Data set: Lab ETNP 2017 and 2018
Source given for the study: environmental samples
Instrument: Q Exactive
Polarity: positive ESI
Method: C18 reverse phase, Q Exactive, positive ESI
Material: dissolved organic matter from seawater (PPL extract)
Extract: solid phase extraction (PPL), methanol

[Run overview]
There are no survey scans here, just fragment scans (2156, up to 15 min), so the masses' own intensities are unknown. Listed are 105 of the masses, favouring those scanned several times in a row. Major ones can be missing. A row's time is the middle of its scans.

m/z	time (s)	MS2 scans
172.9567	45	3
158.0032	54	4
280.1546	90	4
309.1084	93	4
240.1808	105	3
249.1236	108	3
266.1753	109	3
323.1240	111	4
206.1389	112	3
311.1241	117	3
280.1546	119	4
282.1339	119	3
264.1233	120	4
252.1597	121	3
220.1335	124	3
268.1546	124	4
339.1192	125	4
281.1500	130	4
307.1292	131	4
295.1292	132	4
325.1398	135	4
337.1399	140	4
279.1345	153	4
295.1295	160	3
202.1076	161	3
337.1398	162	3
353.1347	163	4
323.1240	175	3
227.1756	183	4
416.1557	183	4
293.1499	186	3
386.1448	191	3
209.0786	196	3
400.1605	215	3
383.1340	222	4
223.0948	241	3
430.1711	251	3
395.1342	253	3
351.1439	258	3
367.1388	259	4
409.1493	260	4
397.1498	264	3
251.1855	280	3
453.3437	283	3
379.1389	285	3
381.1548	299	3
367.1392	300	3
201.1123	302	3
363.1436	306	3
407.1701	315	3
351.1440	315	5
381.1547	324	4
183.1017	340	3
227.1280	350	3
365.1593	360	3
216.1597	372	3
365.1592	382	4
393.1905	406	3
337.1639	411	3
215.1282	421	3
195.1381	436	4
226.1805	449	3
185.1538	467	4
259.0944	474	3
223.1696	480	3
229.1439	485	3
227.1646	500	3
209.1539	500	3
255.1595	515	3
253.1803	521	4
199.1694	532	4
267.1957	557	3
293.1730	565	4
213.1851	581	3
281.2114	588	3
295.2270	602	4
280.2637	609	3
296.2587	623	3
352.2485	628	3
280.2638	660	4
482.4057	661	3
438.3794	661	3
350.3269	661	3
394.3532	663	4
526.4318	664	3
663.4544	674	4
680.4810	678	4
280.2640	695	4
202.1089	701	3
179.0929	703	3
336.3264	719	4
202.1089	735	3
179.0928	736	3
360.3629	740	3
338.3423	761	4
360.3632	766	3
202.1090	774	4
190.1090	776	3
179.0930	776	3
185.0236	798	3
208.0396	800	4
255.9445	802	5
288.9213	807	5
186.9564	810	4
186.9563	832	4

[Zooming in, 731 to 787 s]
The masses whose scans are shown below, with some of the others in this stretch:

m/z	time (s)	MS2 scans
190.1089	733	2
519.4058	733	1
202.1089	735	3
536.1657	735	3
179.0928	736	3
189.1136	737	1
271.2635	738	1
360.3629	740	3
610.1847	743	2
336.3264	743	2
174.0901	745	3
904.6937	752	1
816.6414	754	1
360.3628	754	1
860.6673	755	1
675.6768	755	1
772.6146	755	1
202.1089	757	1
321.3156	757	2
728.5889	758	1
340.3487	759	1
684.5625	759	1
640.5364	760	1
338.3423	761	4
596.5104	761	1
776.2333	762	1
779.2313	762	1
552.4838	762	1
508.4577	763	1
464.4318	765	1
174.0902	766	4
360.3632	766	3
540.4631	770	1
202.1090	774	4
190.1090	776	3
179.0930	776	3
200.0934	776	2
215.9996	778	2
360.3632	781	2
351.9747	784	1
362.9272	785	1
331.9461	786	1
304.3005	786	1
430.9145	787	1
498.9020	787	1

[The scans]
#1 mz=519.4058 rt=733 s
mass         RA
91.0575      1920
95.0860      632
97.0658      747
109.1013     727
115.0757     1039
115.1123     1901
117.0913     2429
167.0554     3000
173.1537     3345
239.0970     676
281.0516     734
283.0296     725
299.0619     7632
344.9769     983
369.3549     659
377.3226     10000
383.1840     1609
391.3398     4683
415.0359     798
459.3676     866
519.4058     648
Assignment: Likely siloxane background ion. A better scan would help confirm this.

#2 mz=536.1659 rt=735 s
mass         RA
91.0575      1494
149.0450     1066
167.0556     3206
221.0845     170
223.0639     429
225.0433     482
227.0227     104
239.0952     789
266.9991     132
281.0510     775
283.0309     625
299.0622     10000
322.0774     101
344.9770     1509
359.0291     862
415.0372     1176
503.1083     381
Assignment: Likely siloxane background ion.

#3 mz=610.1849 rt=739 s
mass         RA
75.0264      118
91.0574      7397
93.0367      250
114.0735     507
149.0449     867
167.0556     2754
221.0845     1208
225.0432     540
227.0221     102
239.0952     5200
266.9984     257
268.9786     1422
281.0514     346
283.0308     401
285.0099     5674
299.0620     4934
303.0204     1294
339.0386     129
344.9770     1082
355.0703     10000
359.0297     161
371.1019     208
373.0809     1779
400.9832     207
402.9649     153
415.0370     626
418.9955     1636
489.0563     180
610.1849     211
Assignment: Likely siloxane background ion.

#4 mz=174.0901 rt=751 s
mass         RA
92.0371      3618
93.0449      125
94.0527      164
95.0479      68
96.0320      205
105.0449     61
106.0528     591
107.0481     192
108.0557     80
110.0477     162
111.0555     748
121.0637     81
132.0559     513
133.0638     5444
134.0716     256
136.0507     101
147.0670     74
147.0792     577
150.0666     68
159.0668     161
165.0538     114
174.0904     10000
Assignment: Neutral losses: HCN to 147.0792. Small ions: 132.0559 C7H6N3+.

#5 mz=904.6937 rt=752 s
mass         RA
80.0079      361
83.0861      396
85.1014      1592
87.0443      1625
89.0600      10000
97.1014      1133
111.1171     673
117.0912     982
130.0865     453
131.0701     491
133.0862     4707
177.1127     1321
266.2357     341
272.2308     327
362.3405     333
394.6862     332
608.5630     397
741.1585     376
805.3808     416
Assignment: Ion C46H98NO15+, likely [M+NH4]+ of C46H94O15; structure open.
Peaks:
  85.1014 C6H13+
  87.0443 C4H7O2+
  89.0600 C4H9O2+
  97.1014 C7H13+
  111.1171 C8H15+
  117.0912 C6H13O2+
  131.0701 C6H11O3+
  133.0862 C6H13O3+
  177.1127 C8H17O4+
Possible structures for C46H94O15 [M+NH4]+ (probability):
  CCCCCCCCCCCCCCCCCCOCCOCCOCCOCCOCCOCCOCCOCCOCCOCCOCCOCCOCCOCCO 0.48
  something else 0.52

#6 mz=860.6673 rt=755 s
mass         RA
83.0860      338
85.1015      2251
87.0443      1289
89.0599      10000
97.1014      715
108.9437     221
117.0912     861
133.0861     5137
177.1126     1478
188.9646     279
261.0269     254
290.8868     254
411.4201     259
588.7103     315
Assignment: [M+NH4]+ of C44H90O14; a weak lead is CCCCCCCCCCCCCCCCCCOCCOCCOCCOCCOCCOCCOCCOCCOCCOCCOCCOCCOCCO or something close to it.
Peaks:
  85.1015 C6H13+
  87.0443 C4H7O2+
  89.0599 C4H9O2+
  97.1014 C7H13+
  117.0912 C6H13O2+
  133.0861 C6H13O3+
  177.1126 C8H17O4+

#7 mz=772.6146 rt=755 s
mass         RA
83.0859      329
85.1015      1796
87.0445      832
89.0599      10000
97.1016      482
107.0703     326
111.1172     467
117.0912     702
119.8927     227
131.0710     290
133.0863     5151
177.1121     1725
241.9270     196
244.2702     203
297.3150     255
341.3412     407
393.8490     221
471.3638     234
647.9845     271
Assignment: [M+NH4]+ of C40H82O12; probably CCCCCCCCCCCCCCCCCCOCCOCCOCCOCCOCCOCCOCCOCCOCCOCCOCCO or a near isomer.
Peaks:
  85.1015 C6H13+
  87.0445 C4H7O2+
  89.0599 C4H9O2+
  97.1016 C7H13+
  111.1172 C8H15+
  117.0912 C6H13O2+
  133.0863 C6H13O3+
  177.1121 C8H17O4+
  341.3412 C22H45O2+

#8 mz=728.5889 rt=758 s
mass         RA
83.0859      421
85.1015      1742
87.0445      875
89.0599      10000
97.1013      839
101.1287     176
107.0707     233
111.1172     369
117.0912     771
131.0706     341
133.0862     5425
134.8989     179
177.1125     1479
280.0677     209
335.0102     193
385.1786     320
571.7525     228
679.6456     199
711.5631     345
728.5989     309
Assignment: [M+NH4]+ of C38H78O11; a weak lead is CCCCCCCCCCCCCCCCCCOCCOCCOCCOCCOCCOCCOCCOCCOCCOCCO or something close to it.
Peaks:
  83.0859 C6H11+
  85.1015 C6H13+
  87.0445 C4H7O2+
  97.1013 C7H13+
  117.0912 C6H13O2+

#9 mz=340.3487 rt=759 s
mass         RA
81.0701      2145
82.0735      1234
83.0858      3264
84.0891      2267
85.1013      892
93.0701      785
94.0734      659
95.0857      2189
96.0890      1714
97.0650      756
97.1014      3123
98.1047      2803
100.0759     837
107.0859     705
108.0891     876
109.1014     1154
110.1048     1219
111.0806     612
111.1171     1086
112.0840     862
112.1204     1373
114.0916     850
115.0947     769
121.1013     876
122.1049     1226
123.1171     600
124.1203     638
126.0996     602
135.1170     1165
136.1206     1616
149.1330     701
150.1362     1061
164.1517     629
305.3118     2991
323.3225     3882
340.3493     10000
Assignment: Composition C22H44NO+; not identified further. The selected precursor is its M+2 isotope peak.

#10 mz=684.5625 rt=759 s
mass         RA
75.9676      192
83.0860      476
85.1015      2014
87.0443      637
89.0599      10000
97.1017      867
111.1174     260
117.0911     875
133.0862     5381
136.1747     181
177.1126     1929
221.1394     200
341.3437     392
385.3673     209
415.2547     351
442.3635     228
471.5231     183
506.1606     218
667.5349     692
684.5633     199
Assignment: [M+NH4]+ of C36H74O10; probably CCCCCCCCCCCCCCCCCCOCCOCCOCCOCCOCCOCCOCCOCCOCCO or a near isomer. Likely class: Organooxygen compounds.
Peaks:
  83.0860 C6H11+
  85.1015 C6H13+
  87.0443 C4H7O2+
  97.1017 C7H13+
  117.0911 C6H13O2+
  667.5349 C36H75O10+ loss of NH3
  684.5633 C36H78NO10+ (precursor)

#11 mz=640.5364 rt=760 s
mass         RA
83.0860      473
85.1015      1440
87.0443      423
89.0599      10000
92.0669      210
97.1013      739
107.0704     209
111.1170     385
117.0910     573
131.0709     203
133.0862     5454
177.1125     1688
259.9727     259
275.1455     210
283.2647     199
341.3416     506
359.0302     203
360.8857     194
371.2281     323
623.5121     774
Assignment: [M+NH4]+ of C34H70O9; a weak lead is CCCCCCCCCCCCCCCCCCOCCOCCOCCOCCOCCOCCOCCOCCO or something close to it.
Peaks:
  83.0860 C6H11+
  85.1015 C6H13+
  87.0443 C4H7O2+
  97.1013 C7H13+
  117.0910 C6H13O2+
  341.3416 C22H45O2+
  623.5121 C34H71O9+ loss of NH3

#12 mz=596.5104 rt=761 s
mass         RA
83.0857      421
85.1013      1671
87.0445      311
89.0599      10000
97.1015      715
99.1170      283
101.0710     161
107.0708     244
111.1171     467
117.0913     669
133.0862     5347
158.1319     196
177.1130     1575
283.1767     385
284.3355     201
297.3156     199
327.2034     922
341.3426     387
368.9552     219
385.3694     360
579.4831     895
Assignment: Ion C32H70NO8+, likely [M+NH4]+ of C32H66O8; structure open.
Peaks:
  83.0857 C6H11+
  85.1013 C6H13+
  97.1015 C7H13+
  111.1171 C8H15+
  117.0913 C6H13O2+
  579.4831 C32H67O8+ loss of NH3
Possible structures for C32H66O8 [M+NH4]+ (probability):
  CCCCCCCCCCCCCCCCCCOCCOCCOCCOCCOCCOCCOCCO 0.51
  something else 0.49

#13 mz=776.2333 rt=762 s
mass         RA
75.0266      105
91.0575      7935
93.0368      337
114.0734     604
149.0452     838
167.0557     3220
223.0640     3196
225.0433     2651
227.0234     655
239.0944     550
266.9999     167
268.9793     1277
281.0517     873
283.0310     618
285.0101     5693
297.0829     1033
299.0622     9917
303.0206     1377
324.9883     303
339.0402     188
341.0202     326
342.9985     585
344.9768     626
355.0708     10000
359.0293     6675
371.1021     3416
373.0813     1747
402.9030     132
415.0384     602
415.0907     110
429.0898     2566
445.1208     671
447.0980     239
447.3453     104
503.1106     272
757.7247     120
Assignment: Likely siloxane background ion.

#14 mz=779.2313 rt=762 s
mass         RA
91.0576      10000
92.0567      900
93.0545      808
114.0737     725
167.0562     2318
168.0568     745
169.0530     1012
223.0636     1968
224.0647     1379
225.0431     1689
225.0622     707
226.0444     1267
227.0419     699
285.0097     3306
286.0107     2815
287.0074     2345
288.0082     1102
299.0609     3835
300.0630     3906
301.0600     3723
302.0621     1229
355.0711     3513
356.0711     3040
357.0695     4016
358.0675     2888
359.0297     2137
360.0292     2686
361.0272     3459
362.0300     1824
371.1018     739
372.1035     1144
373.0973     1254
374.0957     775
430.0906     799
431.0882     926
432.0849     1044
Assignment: Small ions: 93.0545 C3H9O3+.

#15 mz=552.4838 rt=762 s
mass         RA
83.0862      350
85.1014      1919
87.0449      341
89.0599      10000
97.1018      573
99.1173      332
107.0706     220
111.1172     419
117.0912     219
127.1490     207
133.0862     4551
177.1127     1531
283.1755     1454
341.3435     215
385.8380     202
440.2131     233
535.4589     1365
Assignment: [M+NH4]+ of C30H62O7; a weak lead is CCCCCCCCCCCCCCCCCCOCCOCCOCCOCCOCCOCCO or something close to it. Likely class: Organooxygen compounds.
Peaks:
  85.1014 C6H13+
  97.1018 C7H13+
  111.1172 C8H15+
  283.1755 C12H27O7+
  535.4589 C30H63O7+ loss of NH3

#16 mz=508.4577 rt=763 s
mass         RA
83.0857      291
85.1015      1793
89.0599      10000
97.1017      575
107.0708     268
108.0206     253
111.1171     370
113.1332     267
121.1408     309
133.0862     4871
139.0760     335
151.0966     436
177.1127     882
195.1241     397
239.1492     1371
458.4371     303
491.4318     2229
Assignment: [M+NH4]+ of C28H58O6; a weak lead is 2-[2-[2-[2-(2-octadecoxyethoxy)ethoxy]ethoxy]ethoxy]ethanol, CCCCCCCCCCCCCCCCCCOCCOCCOCCOCCOCCO or something close to it. Likely class: Organooxygen compounds.
Peaks:
  85.1015 C6H13+
  97.1017 C7H13+
  151.0966 C6H15O4+
  239.1492 C10H23O6+
  491.4318 C28H59O6+ loss of NH3

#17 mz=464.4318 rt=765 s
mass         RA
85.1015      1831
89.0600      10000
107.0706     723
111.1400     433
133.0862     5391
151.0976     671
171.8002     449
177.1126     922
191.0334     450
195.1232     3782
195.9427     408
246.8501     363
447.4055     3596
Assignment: [M+NH4]+ of C26H54O5; a weak lead is 2-[2-[2-(2-octadecoxyethoxy)ethoxy]ethoxy]ethanol, CCCCCCCCCCCCCCCCCCOCCOCCOCCOCCO or something close to it.
Peaks:
  85.1015 C6H13+
  107.0706 C4H11O3+
  151.0976 C6H15O4+
  195.1232 C8H19O5+
  447.4055 C26H55O5+ loss of NH3

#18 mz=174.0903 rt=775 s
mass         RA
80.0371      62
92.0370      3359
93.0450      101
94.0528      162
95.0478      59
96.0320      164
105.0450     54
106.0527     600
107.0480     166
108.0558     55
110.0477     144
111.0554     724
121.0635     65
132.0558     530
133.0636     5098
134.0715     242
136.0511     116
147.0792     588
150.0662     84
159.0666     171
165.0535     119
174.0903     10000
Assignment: Neutral losses: HCN to 147.0792. Small ions: 132.0558 C7H6N3+.

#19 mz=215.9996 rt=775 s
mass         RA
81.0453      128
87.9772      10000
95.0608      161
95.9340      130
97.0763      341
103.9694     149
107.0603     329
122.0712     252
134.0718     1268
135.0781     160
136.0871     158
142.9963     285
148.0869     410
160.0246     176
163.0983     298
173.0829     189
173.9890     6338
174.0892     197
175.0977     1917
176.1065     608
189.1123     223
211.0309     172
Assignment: Likely inorganic or metal-containing ion. A better scan would help confirm this.

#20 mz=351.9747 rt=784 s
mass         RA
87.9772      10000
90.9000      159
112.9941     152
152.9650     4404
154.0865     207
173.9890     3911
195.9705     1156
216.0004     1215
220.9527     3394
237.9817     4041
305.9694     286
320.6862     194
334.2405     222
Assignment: Likely inorganic or metal-containing ion.

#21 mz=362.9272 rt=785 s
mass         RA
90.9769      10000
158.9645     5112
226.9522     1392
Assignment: Likely salt cluster ion.

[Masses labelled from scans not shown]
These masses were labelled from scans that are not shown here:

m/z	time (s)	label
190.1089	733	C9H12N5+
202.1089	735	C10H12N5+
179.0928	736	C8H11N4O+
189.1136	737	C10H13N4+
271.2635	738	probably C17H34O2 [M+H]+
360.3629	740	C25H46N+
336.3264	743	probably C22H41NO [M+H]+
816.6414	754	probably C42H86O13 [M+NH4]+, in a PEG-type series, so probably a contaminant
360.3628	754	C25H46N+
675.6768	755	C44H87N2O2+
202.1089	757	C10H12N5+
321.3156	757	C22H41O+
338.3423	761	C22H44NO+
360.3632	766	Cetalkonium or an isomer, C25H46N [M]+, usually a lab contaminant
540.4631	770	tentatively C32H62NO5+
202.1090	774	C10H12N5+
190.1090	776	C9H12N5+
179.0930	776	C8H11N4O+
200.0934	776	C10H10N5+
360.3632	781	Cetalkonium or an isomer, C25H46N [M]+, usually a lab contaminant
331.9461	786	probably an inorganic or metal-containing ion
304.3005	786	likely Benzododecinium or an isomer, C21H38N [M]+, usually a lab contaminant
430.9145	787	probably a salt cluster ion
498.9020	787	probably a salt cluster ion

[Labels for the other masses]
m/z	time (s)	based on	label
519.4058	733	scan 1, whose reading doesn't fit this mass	unlabelled
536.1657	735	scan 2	probably a siloxane background ion
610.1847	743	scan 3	probably a siloxane background ion
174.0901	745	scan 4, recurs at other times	unlabelled (perhaps background, or a peak's tail)
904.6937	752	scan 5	probably C46H94O15 [M+NH4]+, in a PEG-type series, so probably a contaminant
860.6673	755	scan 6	tentatively CCCCCCCCCCCCCCCCCCOCCOCCOCCOCCOCCOCCOCCOCCOCCOCCOCCOCCOCCO or an isomer, C44H90O14 [M+NH4]+, usually a lab contaminant
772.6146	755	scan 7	likely CCCCCCCCCCCCCCCCCCOCCOCCOCCOCCOCCOCCOCCOCCOCCOCCOCCO or an isomer, C40H82O12 [M+NH4]+, usually a lab contaminant
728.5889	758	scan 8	tentatively CCCCCCCCCCCCCCCCCCOCCOCCOCCOCCOCCOCCOCCOCCOCCOCCO or an isomer, C38H78O11 [M+NH4]+, usually a lab contaminant
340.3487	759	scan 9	perhaps an isotope peak of C22H44NO+
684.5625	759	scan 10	likely CCCCCCCCCCCCCCCCCCOCCOCCOCCOCCOCCOCCOCCOCCOCCO or an isomer, C36H74O10 [M+NH4]+, usually a lab contaminant
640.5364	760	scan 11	tentatively CCCCCCCCCCCCCCCCCCOCCOCCOCCOCCOCCOCCOCCOCCO or an isomer, C34H70O9 [M+NH4]+, usually a lab contaminant
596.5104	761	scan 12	probably C32H66O8 [M+NH4]+, in a PEG-type series, so probably a contaminant
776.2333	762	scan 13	probably a siloxane background ion
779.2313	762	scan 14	unlabelled
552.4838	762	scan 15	tentatively CCCCCCCCCCCCCCCCCCOCCOCCOCCOCCOCCOCCO or an isomer, C30H62O7 [M+NH4]+, usually a lab contaminant
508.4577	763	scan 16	tentatively 2-[2-[2-[2-(2-octadecoxyethoxy)ethoxy]ethoxy]ethoxy]ethanol or an isomer, C28H58O6 [M+NH4]+, usually a lab contaminant
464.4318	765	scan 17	tentatively 2-[2-[2-(2-octadecoxyethoxy)ethoxy]ethoxy]ethanol or an isomer, C26H54O5 [M+NH4]+, usually a lab contaminant
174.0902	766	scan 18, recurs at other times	unlabelled (perhaps background, or a peak's tail)
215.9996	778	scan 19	probably an inorganic or metal-containing ion
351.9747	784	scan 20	probably an inorganic or metal-containing ion
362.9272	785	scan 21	probably a salt cluster ion